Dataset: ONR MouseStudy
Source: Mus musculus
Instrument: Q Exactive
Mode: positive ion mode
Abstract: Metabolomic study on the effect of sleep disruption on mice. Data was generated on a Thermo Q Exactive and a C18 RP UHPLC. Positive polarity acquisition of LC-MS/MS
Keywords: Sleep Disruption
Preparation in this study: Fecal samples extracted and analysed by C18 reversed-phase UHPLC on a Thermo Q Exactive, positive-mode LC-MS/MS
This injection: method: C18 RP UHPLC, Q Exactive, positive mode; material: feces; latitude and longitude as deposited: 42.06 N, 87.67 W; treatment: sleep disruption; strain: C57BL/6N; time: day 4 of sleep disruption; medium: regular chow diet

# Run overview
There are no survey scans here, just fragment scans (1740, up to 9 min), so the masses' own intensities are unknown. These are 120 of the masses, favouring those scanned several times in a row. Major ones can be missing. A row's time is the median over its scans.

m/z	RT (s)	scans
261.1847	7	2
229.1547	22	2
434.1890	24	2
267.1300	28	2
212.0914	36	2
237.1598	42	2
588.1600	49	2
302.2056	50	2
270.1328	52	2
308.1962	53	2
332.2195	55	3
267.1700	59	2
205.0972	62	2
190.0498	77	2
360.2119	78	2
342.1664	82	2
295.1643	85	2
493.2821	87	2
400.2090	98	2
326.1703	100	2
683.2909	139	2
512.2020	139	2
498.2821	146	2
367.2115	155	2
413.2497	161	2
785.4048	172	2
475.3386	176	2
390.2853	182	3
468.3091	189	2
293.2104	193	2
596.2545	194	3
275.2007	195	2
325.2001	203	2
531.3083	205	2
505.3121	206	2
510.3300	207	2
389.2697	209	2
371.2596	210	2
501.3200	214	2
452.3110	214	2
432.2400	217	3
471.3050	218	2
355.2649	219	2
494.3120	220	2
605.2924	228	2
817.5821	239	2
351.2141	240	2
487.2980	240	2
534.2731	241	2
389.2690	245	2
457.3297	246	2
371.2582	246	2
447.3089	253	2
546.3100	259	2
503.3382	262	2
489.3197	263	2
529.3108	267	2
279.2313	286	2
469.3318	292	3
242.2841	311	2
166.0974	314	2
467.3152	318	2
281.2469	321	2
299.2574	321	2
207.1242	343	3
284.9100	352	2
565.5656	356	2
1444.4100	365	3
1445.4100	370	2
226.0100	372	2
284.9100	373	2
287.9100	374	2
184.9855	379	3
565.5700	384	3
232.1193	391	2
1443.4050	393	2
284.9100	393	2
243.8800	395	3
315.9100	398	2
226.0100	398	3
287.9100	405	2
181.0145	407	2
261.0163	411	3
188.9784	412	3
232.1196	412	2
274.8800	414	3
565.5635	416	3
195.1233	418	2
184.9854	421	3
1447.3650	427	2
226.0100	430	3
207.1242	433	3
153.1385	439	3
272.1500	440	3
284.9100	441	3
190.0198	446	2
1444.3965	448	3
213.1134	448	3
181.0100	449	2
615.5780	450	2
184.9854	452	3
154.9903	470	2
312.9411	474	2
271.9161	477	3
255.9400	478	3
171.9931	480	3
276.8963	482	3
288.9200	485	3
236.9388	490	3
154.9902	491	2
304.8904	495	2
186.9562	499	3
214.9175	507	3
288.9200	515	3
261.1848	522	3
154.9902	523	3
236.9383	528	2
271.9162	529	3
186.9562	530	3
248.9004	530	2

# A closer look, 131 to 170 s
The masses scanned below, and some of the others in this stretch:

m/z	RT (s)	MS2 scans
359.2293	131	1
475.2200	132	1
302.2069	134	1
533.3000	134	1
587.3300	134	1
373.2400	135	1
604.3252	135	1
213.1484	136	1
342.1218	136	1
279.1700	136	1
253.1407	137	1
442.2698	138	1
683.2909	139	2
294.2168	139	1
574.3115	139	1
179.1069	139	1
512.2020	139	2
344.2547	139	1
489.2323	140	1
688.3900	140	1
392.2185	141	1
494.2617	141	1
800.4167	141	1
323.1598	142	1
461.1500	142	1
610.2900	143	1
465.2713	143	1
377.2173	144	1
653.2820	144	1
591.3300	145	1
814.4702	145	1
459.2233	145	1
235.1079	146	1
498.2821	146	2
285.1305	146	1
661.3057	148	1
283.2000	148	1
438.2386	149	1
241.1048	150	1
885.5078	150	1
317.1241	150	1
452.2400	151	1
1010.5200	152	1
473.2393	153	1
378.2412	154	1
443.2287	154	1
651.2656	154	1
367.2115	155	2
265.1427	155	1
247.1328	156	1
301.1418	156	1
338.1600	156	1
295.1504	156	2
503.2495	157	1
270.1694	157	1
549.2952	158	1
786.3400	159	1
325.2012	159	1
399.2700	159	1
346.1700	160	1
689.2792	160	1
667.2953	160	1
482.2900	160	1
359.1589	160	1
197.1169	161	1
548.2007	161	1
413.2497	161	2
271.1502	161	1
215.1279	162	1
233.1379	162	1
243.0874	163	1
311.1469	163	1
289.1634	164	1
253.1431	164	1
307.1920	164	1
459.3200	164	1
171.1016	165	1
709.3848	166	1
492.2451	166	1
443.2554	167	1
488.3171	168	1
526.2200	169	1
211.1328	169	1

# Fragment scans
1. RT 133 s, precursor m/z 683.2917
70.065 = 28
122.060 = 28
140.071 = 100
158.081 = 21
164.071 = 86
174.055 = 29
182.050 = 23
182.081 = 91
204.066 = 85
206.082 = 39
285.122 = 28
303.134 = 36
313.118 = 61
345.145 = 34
Small ions: 158.081 C7H12NO3+, 122.060 C7H8NO+, 70.065 C4H8N+. No confident formula. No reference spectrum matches.

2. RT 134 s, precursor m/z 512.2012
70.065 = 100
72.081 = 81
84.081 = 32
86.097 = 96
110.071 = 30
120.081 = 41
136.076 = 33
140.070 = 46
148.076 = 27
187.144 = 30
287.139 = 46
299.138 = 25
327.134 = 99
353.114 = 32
Best ion formula, uncertain: C26H30N3O8+. This scan alone may not settle the call.
Fragment ions:
70.065 C4H8N+
72.081 C4H10N+
84.081 C5H10N+
86.097 C5H12N+
110.071 C5H8N3+
120.081 C8H10N+
136.076 C8H10NO+
140.070 C7H10NO2+
148.076 C9H10NO+
187.144 C9H19N2O2+
287.139 C16H19N2O3+
299.138 C14H21NO6+•
327.134 C18H19N2O4+
353.114 C19H17N2O5+

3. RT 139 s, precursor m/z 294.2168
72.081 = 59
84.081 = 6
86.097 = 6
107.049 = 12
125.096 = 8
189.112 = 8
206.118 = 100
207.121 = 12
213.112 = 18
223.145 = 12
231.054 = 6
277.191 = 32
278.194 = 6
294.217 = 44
Composition C16H28N3O2+; not identified further.
Fragment ions:
72.081 C4H10N+
84.081 C5H10N+
86.097 C5H12N+
107.049 C7H7O+
125.096 C8H13O+
206.118 C12H16NO2+ loss of C4H12N2
223.145 C12H19N2O2+ loss of C4H9N
277.191 C16H25N2O2+ loss of NH3
294.217 C16H28N3O2+ precursor

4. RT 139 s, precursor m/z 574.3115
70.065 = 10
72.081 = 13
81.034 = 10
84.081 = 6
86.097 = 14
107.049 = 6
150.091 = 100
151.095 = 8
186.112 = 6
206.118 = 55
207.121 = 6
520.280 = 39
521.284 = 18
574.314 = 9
Losses from the precursor: 3 H2O to 520.280. Small ions: 150.091 C9H12NO+, 86.097 C5H12N+, 84.081 C5H10N+, 81.034 C5H5O+, 72.081 C4H10N+, 70.065 C4H8N+. Tentative formulas, best first: C30H44N3O8+, score 0.09. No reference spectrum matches.

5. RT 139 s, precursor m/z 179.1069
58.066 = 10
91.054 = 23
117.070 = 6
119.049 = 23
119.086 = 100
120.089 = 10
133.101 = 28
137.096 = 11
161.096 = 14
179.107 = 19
C11H15O2+; most likely C11H14O2 as [M+H]+. No structure assigned.
Fragment ions:
91.054 C7H7+ loss of C4H8O2
117.070 C9H9+ loss of C2H6O2
119.049 C8H7O+ loss of C3H8O
119.086 C9H11+ loss of C2H4O2
133.101 C10H13+ loss of CH2O2
137.096 C9H13O+ loss of C2H2O
161.096 C11H13O+ loss of H2O
179.107 C11H15O2+ precursor

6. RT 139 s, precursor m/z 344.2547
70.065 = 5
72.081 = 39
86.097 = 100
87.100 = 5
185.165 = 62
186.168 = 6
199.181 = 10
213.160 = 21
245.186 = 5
C17H34N3O4+; most likely C17H33N3O4 as [M+H]+. No structure assigned. Likely class: Polypeptides.
Fragment ions:
70.065 C4H8N+
72.081 C4H10N+
86.097 C5H12N+
185.165 C10H21N2O+
199.181 C11H23N2O+
213.160 C11H21N2O2+
245.186 C12H25N2O3+ loss of C5H9NO
Structure candidates for C17H33N3O4 [M+H]+, most likely first:
Val-Ile-Ile, CCC(C)C(NC(=O)C(NC(=O)C(N)C(C)C)C(C)CC)C(=O)O, p=6%
Val-Ile-Leu, CCC(C)C(NC(=O)C(N)C(C)C)C(=O)NC(CC(C)C)C(=O)O, p=4%
Val-Leu-Ile, CCC(C)C(NC(=O)C(CC(C)C)NC(=O)C(N)C(C)C)C(=O)O, p=3%
not listed, p=87%

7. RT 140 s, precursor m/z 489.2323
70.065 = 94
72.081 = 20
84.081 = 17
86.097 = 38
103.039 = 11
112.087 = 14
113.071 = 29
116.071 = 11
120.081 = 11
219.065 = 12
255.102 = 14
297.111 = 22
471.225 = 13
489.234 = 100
C24H33N4O7+; most likely C24H32N4O7 as [M+H]+. No structure assigned. This scan alone may not settle the call.
Fragment ions:
70.065 C4H8N+
72.081 C4H10N+
84.081 C5H10N+
86.097 C5H12N+
103.039 C4H7O3+
112.087 C5H10N3+
113.071 C5H9N2O+
116.071 C5H10NO2+
120.081 C8H10N+
255.102 C16H15O3+
297.111 C18H17O4+
471.225 C24H31N4O6+ loss of H2O
489.234 C24H33N4O7+ precursor

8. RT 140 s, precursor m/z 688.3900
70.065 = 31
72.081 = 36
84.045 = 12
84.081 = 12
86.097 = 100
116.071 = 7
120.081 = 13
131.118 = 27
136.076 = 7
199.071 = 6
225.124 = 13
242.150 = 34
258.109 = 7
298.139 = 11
C30H54N7O11+; most likely C30H53N7O11 as [M+H]+. No structure assigned.
Fragment ions:
70.065 C4H8N+
72.081 C4H10N+
84.045 C4H6NO+
84.081 C5H10N+
86.097 C5H12N+
116.071 C5H10NO2+
120.081 C8H10N+
131.118 C6H15N2O+
136.076 C8H10NO+
199.071 C8H11N2O4+
225.124 C11H17N2O3+
242.150 C11H20N3O3+
298.139 C13H20N3O5+

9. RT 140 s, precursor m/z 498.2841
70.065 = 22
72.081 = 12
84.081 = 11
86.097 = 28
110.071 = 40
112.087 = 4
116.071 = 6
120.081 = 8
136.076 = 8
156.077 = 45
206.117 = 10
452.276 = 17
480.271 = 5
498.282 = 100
Small ions: 136.076 C8H10NO+, 120.081 C8H10N+, 116.071 C5H10NO2+, 110.071 C5H8N3+, 86.097 C5H12N+, 84.081 C5H10N+, 72.081 C4H10N+, 70.065 C4H8N+. No confident formula. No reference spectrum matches.

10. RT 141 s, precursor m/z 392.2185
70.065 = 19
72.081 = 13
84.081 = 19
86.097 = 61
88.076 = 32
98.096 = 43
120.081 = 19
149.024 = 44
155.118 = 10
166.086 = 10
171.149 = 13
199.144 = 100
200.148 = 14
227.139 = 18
Best ion formula, uncertain: C20H30N3O5+.
Fragment ions:
70.065 C4H8N+
72.081 C4H10N+
84.081 C5H10N+
86.097 C5H12N+
88.076 C4H10NO+
98.096 C6H12N+
120.081 C8H10N+
149.024 C8H5O3+
155.118 C8H15N2O+
166.086 C9H12NO2+
171.149 C9H19N2O+
199.144 C10H19N2O2+
227.139 C11H19N2O3+

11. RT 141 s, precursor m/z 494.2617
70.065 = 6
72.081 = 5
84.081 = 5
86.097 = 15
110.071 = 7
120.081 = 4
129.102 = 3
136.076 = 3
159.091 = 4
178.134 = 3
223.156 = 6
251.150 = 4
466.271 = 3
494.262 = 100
Best ion formula, uncertain: C23H36N5O7+. This scan alone may not settle the call.
Fragment ions:
70.065 C4H8N+
72.081 C4H10N+
84.081 C5H10N+
86.097 C5H12N+
110.071 C5H8N3+
120.081 C8H10N+
129.102 C6H13N2O+
136.076 C8H10NO+
159.091 C10H11N2+
178.134 C10H16N3+
223.156 C11H19N4O+
494.262 C23H36N5O7+ precursor

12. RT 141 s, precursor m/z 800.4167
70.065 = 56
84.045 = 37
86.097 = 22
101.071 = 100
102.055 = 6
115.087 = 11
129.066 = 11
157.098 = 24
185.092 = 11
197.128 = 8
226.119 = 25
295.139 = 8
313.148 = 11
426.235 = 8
C34H58N9O13+; most likely C34H57N9O13 as [M+H]+. No structure assigned.
Fragment ions:
70.065 C4H8N+
84.045 C4H6NO+
86.097 C5H12N+
101.071 C4H9N2O+
102.055 C4H8NO2+
115.087 C5H11N2O+
129.066 C5H9N2O2+
157.098 C7H13N2O2+
185.092 C8H13N2O3+
197.128 C10H17N2O2+
226.119 C10H16N3O3+
295.139 C12H23O8+
313.148 C12H25O9+

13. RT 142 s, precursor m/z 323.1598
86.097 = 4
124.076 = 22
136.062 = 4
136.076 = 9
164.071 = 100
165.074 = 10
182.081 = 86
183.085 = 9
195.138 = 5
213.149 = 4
Best ion formula, uncertain: C16H23N2O5+.
Fragment ions:
86.097 C5H12N+
124.076 C7H10NO+
136.076 C8H10NO+
164.071 C9H10NO2+
182.081 C9H12NO3+
195.138 C12H19O2+
213.149 C12H21O3+

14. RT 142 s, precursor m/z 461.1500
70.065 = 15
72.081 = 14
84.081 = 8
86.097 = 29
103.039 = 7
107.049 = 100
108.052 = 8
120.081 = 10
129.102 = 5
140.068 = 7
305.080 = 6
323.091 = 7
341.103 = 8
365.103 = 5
Small ions: 120.081 C8H10N+, 107.049 C7H7O+, 103.039 C4H7O3+, 86.097 C5H12N+, 84.081 C5H10N+, 72.081 C4H10N+, 70.065 C4H8N+. No confident formula. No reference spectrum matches.

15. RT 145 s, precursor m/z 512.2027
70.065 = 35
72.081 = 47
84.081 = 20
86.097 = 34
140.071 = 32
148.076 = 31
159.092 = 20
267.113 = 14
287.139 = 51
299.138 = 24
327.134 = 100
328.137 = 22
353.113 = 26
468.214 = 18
Best ion formula, uncertain: C26H30N3O8+. This scan alone may not settle the call.
Fragment ions:
70.065 C4H8N+
72.081 C4H10N+
84.081 C5H10N+
86.097 C5H12N+
140.071 C7H10NO2+
148.076 C9H10NO+
159.092 C10H11N2+
267.113 C16H15N2O2+
287.139 C16H19N2O3+
299.138 C17H19N2O3+
327.134 C18H19N2O4+
353.113 C19H17N2O5+
468.214 C25H30N3O6+ loss of CO2

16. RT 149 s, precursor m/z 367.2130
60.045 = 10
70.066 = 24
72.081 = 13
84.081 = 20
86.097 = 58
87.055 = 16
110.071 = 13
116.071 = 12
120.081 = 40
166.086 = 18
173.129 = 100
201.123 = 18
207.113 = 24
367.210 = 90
Tentative formulas, best first: C21H27N4O2+, score 0.90. Top candidate: [M+H]+ of C21H26N4O2. If C21H27N4O2+: fragment formulas: 207.113 C11H15N2O2+, 173.129 C8H17N2O2+, 166.086 C9H12NO2+, 120.081 C8H10N+, 116.071 C5H10NO2+, 110.071 C5H8N3+, 87.055 C3H7N2O+, 86.097 C5H12N+, 84.081 C5H10N+, 72.081 C4H10N+, 70.066 C4H8N+, 60.045 C2H6NO+. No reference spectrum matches.

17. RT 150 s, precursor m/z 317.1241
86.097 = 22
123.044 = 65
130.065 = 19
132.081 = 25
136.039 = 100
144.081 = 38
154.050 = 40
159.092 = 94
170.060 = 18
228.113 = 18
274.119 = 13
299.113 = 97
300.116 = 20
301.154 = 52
Ion C15H17N4O4+; neutral C15H16N4O4, RDBE 10; structure open.
Fragment ions:
86.097 C5H12N+
123.044 C7H7O2+
130.065 C9H8N+
132.081 C9H10N+
136.039 C7H6NO2+
144.081 C10H10N+
154.050 C7H8NO3+
159.092 C10H11N2+
170.060 C11H8NO+
228.113 C13H14N3O+ loss of C2H3NO3
274.119 C14H16N3O3+ loss of HNCO
299.113 C15H15N4O3+ loss of H2O

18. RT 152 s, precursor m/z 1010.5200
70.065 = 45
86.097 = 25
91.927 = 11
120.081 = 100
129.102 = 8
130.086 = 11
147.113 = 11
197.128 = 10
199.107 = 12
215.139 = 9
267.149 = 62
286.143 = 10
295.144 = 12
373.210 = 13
C49H72N9O14+; most likely C49H71N9O14 as [M+H]+. No structure assigned. Likely class: Carboxylic acids and derivatives.
Fragment ions:
70.065 C4H8N+
86.097 C5H12N+
120.081 C8H10N+
129.102 C6H13N2O+
130.086 C6H12NO2+
147.113 C6H15N2O2+
197.128 C10H17N2O2+
199.107 C9H15N2O3+
215.139 C10H19N2O3+
267.149 C17H19N2O+
295.144 C18H19N2O2+

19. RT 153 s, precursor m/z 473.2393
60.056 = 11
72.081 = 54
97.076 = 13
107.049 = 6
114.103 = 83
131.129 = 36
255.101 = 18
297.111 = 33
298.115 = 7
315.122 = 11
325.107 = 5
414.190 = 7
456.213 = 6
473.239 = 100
C24H33N4O6+; most likely C24H32N4O6 as [M+H]+. No structure assigned.
Fragment ions:
72.081 C4H10N+
97.076 C5H9N2+
107.049 C7H7O+
114.103 C5H12N3+
131.129 C5H15N4+
255.101 C16H15O3+
297.111 C18H17O4+
315.122 C18H19O5+
325.107 C19H17O5+
414.190 C23H28NO6+ loss of CH5N3
456.213 C24H30N3O6+ loss of NH3
473.239 C24H33N4O6+ precursor

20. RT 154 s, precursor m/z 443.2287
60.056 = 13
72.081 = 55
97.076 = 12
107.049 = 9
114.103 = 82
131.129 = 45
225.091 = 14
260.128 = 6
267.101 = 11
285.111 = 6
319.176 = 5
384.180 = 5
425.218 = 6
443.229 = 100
C23H31N4O5+; most likely C23H30N4O5 as [M+H]+. No structure assigned.
Fragment ions:
72.081 C4H10N+
97.076 C5H9N2+
107.049 C7H7O+
114.103 C5H12N3+
131.129 C5H15N4+
225.091 C15H13O2+
260.128 C15H18NO3+
267.101 C17H15O3+
285.111 C17H17O4+
319.176 C16H23N4O3+
384.180 C22H26NO5+ loss of CH5N3
425.218 C23H29N4O4+ loss of H2O
443.229 C23H31N4O5+ precursor

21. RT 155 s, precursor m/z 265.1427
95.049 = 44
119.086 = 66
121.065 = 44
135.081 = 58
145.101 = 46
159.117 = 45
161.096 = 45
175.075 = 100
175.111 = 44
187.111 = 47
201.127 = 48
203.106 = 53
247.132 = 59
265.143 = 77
Losses from the precursor: H2O to 247.132, CH2O2 + H2O to 201.127, C6H10O4 to 119.086. Small ions: 159.117 C12H15+, 145.101 C11H13+, 135.081 C9H11O+, 119.086 C9H11+, 95.049 C6H7O+. No confident formula. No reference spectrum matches.

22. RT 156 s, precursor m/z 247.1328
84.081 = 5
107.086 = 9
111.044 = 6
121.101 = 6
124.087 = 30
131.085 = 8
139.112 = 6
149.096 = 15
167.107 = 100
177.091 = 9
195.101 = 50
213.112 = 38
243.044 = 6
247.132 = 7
Composition C15H19O3+; not identified further.
Fragment ions:
107.086 C8H11+
111.044 C6H7O2+
121.101 C9H13+
131.085 C10H11+
139.112 C9H15O+
149.096 C10H13O+ loss of C5H6O2
167.107 C10H15O2+ loss of C5H4O
177.091 C11H13O2+ loss of C4H6O
195.101 C11H15O3+ loss of C4H4
247.132 C15H19O3+ precursor

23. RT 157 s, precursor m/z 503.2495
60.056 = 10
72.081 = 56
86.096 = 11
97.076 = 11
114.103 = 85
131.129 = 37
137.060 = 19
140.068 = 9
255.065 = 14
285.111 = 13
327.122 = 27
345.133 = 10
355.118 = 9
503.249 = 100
C25H35N4O7+; most likely C25H34N4O7 as [M+H]+. No structure assigned.
Fragment ions:
72.081 C4H10N+
86.096 C5H12N+
97.076 C5H9N2+
114.103 C5H12N3+
131.129 C5H15N4+
137.060 C8H9O2+
255.065 C15H11O4+
285.111 C17H17O4+
327.122 C19H19O5+
345.133 C19H21O6+
355.118 C20H19O6+
503.249 C25H35N4O7+ precursor

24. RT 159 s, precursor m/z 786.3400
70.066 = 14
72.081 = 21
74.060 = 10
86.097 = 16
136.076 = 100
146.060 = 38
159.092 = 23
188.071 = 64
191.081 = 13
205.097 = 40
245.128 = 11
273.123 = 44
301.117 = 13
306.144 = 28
Small ions: 159.092 C10H11N2+, 86.097 C5H12N+, 74.060 C3H8NO+, 72.081 C4H10N+, 70.066 C4H8N+. No confident formula. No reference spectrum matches.

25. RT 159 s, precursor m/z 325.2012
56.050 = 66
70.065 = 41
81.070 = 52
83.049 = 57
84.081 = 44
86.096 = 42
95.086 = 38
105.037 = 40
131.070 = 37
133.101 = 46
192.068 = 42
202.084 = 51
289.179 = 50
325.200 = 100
Small ions: 133.101 C10H13+, 95.086 C7H11+, 86.096 C5H12N+, 84.081 C5H10N+, 83.049 C5H7O+, 81.070 C6H9+, 70.065 C4H8N+, 56.050 C3H6N+. No confident formula. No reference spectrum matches.

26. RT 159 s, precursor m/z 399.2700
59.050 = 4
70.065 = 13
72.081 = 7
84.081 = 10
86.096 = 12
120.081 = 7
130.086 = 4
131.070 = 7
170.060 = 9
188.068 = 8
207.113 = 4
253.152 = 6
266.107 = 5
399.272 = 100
Small ions: 131.070 C6H11O3+, 130.086 C6H12NO2+, 120.081 C8H10N+, 86.096 C5H12N+, 84.081 C5H10N+, 72.081 C4H10N+, 70.065 C4H8N+, 59.050 C3H7O+. No confident formula. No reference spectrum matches.

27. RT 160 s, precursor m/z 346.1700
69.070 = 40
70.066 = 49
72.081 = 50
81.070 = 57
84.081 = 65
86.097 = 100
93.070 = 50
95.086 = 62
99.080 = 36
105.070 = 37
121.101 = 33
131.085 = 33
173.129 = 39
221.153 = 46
Best ion formula, uncertain: C16H28NO5S+. This scan alone may not settle the call.
Fragment ions:
69.070 C5H9+
70.066 C4H8N+
72.081 C4H10N+
81.070 C6H9+
84.081 C5H10N+
86.097 C5H12N+
93.070 C7H9+
95.086 C7H11+
99.080 C6H11O+
105.070 C8H9+
121.101 C9H13+
131.085 C10H11+
221.153 C14H21O2+

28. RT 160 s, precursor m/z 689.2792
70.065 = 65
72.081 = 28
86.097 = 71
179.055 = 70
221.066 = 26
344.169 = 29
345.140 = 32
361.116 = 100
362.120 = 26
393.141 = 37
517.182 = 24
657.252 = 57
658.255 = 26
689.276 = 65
Best ion formula, uncertain: C34H42N4NaO10+.
Fragment ions:
70.065 C4H8N+
72.081 C4H10N+
86.097 C5H12N+
179.055 C6H11O6+
657.252 C33H38N4NaO9+ loss of CH4O
689.276 C34H42N4NaO10+ precursor

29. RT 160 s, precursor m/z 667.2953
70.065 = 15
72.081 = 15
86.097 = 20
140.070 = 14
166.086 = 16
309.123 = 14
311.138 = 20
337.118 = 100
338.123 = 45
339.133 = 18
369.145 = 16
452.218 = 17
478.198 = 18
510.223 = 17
Best ion formula, uncertain: C34H43N4O10+.
Fragment ions:
70.065 C4H8N+
72.081 C4H10N+
86.097 C5H12N+
140.070 C7H10NO2+
166.086 C9H12NO2+
309.123 C18H17N2O3+
311.138 C18H19N2O3+
337.118 C19H17N2O4+
339.133 C19H19N2O4+
369.145 C20H21N2O5+
452.218 C25H30N3O5+
478.198 C26H28N3O6+
510.223 C27H32N3O7+

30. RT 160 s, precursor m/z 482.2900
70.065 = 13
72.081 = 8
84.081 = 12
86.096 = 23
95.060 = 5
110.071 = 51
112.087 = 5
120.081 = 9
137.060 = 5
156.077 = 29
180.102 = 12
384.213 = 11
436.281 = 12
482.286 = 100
Small ions: 156.077 C6H10N3O2+, 120.081 C8H10N+, 110.071 C5H8N3+, 95.060 C5H7N2+, 86.096 C5H12N+, 84.081 C5H10N+, 72.081 C4H10N+, 70.065 C4H8N+. No confident formula. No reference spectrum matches.

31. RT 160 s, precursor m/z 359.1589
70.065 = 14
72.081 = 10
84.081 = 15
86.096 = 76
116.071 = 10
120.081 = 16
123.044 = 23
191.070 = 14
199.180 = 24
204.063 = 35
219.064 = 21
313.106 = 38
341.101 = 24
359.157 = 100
Best ion formula, uncertain: C17H24N2NaO5+. This scan alone may not settle the call.
Fragment ions:
70.065 C4H8N+
72.081 C4H10N+
84.081 C5H10N+
86.096 C5H12N+
116.071 C5H10NO2+
120.081 C8H10N+
123.044 C7H7O2+
191.070 C11H11O3+
204.063 C9H11NNaO3+
219.064 C12H11O4+
313.106 C16H18NaO5+ loss of CH6N2
359.157 C17H24N2NaO5+ precursor

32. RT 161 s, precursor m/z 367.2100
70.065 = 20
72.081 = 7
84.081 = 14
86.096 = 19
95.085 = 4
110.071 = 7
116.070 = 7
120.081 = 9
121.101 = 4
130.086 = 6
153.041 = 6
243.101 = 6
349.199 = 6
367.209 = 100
Losses from the precursor: H2O to 349.199. Small ions: 121.101 C9H13+, 120.081 C8H10N+, 116.070 C5H10NO2+, 110.071 C5H8N3+, 95.085 C7H11+, 86.096 C5H12N+, 84.081 C5H10N+, 72.081 C4H10N+, 70.065 C4H8N+. Tentative formulas, best first: C16H27N6O4+, score 0.26. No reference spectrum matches.

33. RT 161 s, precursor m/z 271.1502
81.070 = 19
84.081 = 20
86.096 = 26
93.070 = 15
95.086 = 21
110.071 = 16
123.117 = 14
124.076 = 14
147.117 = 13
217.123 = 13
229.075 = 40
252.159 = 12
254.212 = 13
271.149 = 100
Small ions: 147.117 C11H15+, 95.086 C7H11+, 93.070 C7H9+, 81.070 C6H9+. No confident formula. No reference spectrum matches.

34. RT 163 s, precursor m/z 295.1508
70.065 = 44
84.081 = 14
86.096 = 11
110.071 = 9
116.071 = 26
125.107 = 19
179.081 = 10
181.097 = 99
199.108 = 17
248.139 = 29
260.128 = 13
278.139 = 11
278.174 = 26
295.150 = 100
Tentative formulas, best first: C12H19N6O3+, score 0.62. Top candidate: [M+H]+ of C12H18N6O3. If C12H19N6O3+: peaks explained: 199.108 C9H15N2O3+, 181.097 C9H13N2O2+, 179.081 C9H11N2O2+, 125.107 C7H13N2+, 116.071 C5H10NO2+, 110.071 C5H8N3+, 86.096 C5H12N+, 84.081 C5H10N+, 70.065 C4H8N+. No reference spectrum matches.

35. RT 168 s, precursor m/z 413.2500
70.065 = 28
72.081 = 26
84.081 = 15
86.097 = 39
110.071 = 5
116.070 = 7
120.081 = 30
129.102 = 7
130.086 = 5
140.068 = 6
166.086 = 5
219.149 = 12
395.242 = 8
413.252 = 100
Small ions: 130.086 C6H12NO2+, 129.102 C6H13N2O+, 120.081 C8H10N+, 116.070 C5H10NO2+, 110.071 C5H8N3+, 86.097 C5H12N+, 84.081 C5H10N+, 72.081 C4H10N+, 70.065 C4H8N+. Tentative formulas, best first: C18H33N6O5+, score 0.36. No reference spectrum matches.

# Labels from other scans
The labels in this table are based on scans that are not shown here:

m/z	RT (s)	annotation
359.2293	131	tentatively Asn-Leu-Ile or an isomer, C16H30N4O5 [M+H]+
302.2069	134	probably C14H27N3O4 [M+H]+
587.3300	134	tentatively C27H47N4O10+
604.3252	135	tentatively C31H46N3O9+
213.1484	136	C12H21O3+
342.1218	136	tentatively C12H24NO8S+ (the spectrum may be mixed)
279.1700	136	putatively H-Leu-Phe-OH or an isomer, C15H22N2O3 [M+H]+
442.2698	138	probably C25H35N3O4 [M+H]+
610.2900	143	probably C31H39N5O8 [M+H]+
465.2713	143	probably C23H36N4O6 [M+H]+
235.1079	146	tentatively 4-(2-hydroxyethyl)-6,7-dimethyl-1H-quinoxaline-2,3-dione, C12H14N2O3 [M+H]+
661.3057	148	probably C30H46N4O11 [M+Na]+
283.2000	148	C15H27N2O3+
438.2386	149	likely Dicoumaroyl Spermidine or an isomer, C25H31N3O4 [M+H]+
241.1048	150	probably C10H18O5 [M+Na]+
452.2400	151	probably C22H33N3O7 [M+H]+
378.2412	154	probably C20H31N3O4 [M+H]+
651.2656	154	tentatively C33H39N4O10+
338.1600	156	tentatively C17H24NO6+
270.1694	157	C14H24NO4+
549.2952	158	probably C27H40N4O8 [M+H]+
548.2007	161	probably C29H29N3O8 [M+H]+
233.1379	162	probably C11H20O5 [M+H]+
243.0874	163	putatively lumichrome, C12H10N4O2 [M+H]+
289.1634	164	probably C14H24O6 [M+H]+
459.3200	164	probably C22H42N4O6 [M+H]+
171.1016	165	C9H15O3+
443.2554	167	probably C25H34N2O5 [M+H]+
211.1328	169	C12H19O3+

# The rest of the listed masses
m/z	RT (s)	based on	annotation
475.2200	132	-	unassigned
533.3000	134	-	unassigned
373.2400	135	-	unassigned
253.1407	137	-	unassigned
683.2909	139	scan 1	unassigned
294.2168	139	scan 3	C16H28N3O2+
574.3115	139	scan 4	unassigned
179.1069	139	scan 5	probably C11H14O2 [M+H]+
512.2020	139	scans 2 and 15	tentatively C26H30N3O8+
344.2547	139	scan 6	probably C17H33N3O4 [M+H]+
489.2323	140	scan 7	probably C24H32N4O7 [M+H]+
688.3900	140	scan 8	probably C30H53N7O11 [M+H]+
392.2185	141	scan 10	tentatively C20H30N3O5+
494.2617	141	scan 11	tentatively C23H36N5O7+
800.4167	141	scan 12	probably C34H57N9O13 [M+H]+
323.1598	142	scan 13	tentatively C16H23N2O5+
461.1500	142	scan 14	unassigned
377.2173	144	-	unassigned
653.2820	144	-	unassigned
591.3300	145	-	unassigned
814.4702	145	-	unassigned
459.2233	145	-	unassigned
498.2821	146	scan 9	unassigned
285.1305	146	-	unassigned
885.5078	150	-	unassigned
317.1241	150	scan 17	C15H17N4O4+
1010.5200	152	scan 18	probably C49H71N9O14 [M+H]+
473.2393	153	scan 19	probably C24H32N4O6 [M+H]+
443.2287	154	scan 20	probably C23H30N4O5 [M+H]+
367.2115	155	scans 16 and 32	unassigned
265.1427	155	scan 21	unassigned
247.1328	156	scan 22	C15H19O3+
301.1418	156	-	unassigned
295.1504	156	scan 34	unassigned
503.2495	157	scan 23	probably C25H34N4O7 [M+H]+
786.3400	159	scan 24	unassigned
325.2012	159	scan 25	unassigned
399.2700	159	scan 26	unassigned
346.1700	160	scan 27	tentatively C16H28NO5S+
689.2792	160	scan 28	tentatively C34H42N4NaO10+
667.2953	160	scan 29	tentatively C34H43N4O10+
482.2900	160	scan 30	unassigned
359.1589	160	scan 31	tentatively C17H24N2NaO5+
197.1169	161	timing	probably [M+H-2H2O]+ of the molecule that gives 233.1379 (C11H20O5)
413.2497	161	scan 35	unassigned
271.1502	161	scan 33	unassigned
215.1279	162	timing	probably [M+H-H2O]+ of the molecule that gives 233.1379 (C11H20O5)
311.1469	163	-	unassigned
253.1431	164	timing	probably [M+H-2H2O]+ of the molecule that gives 289.1634 (C14H24O6)
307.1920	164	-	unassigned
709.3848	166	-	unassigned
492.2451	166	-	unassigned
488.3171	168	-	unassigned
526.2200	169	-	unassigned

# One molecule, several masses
- At 162 s, 3 masses probably come from one molecule, C11H20O5: 233.1379 [M+H]+, 215.1279 [M+H-H2O]+ and 197.1169 [M+H-2H2O]+.
- At 164 s, 2 masses probably come from one molecule, C14H24O6: 289.1634 [M+H]+ and 253.1431 [M+H-2H2O]+.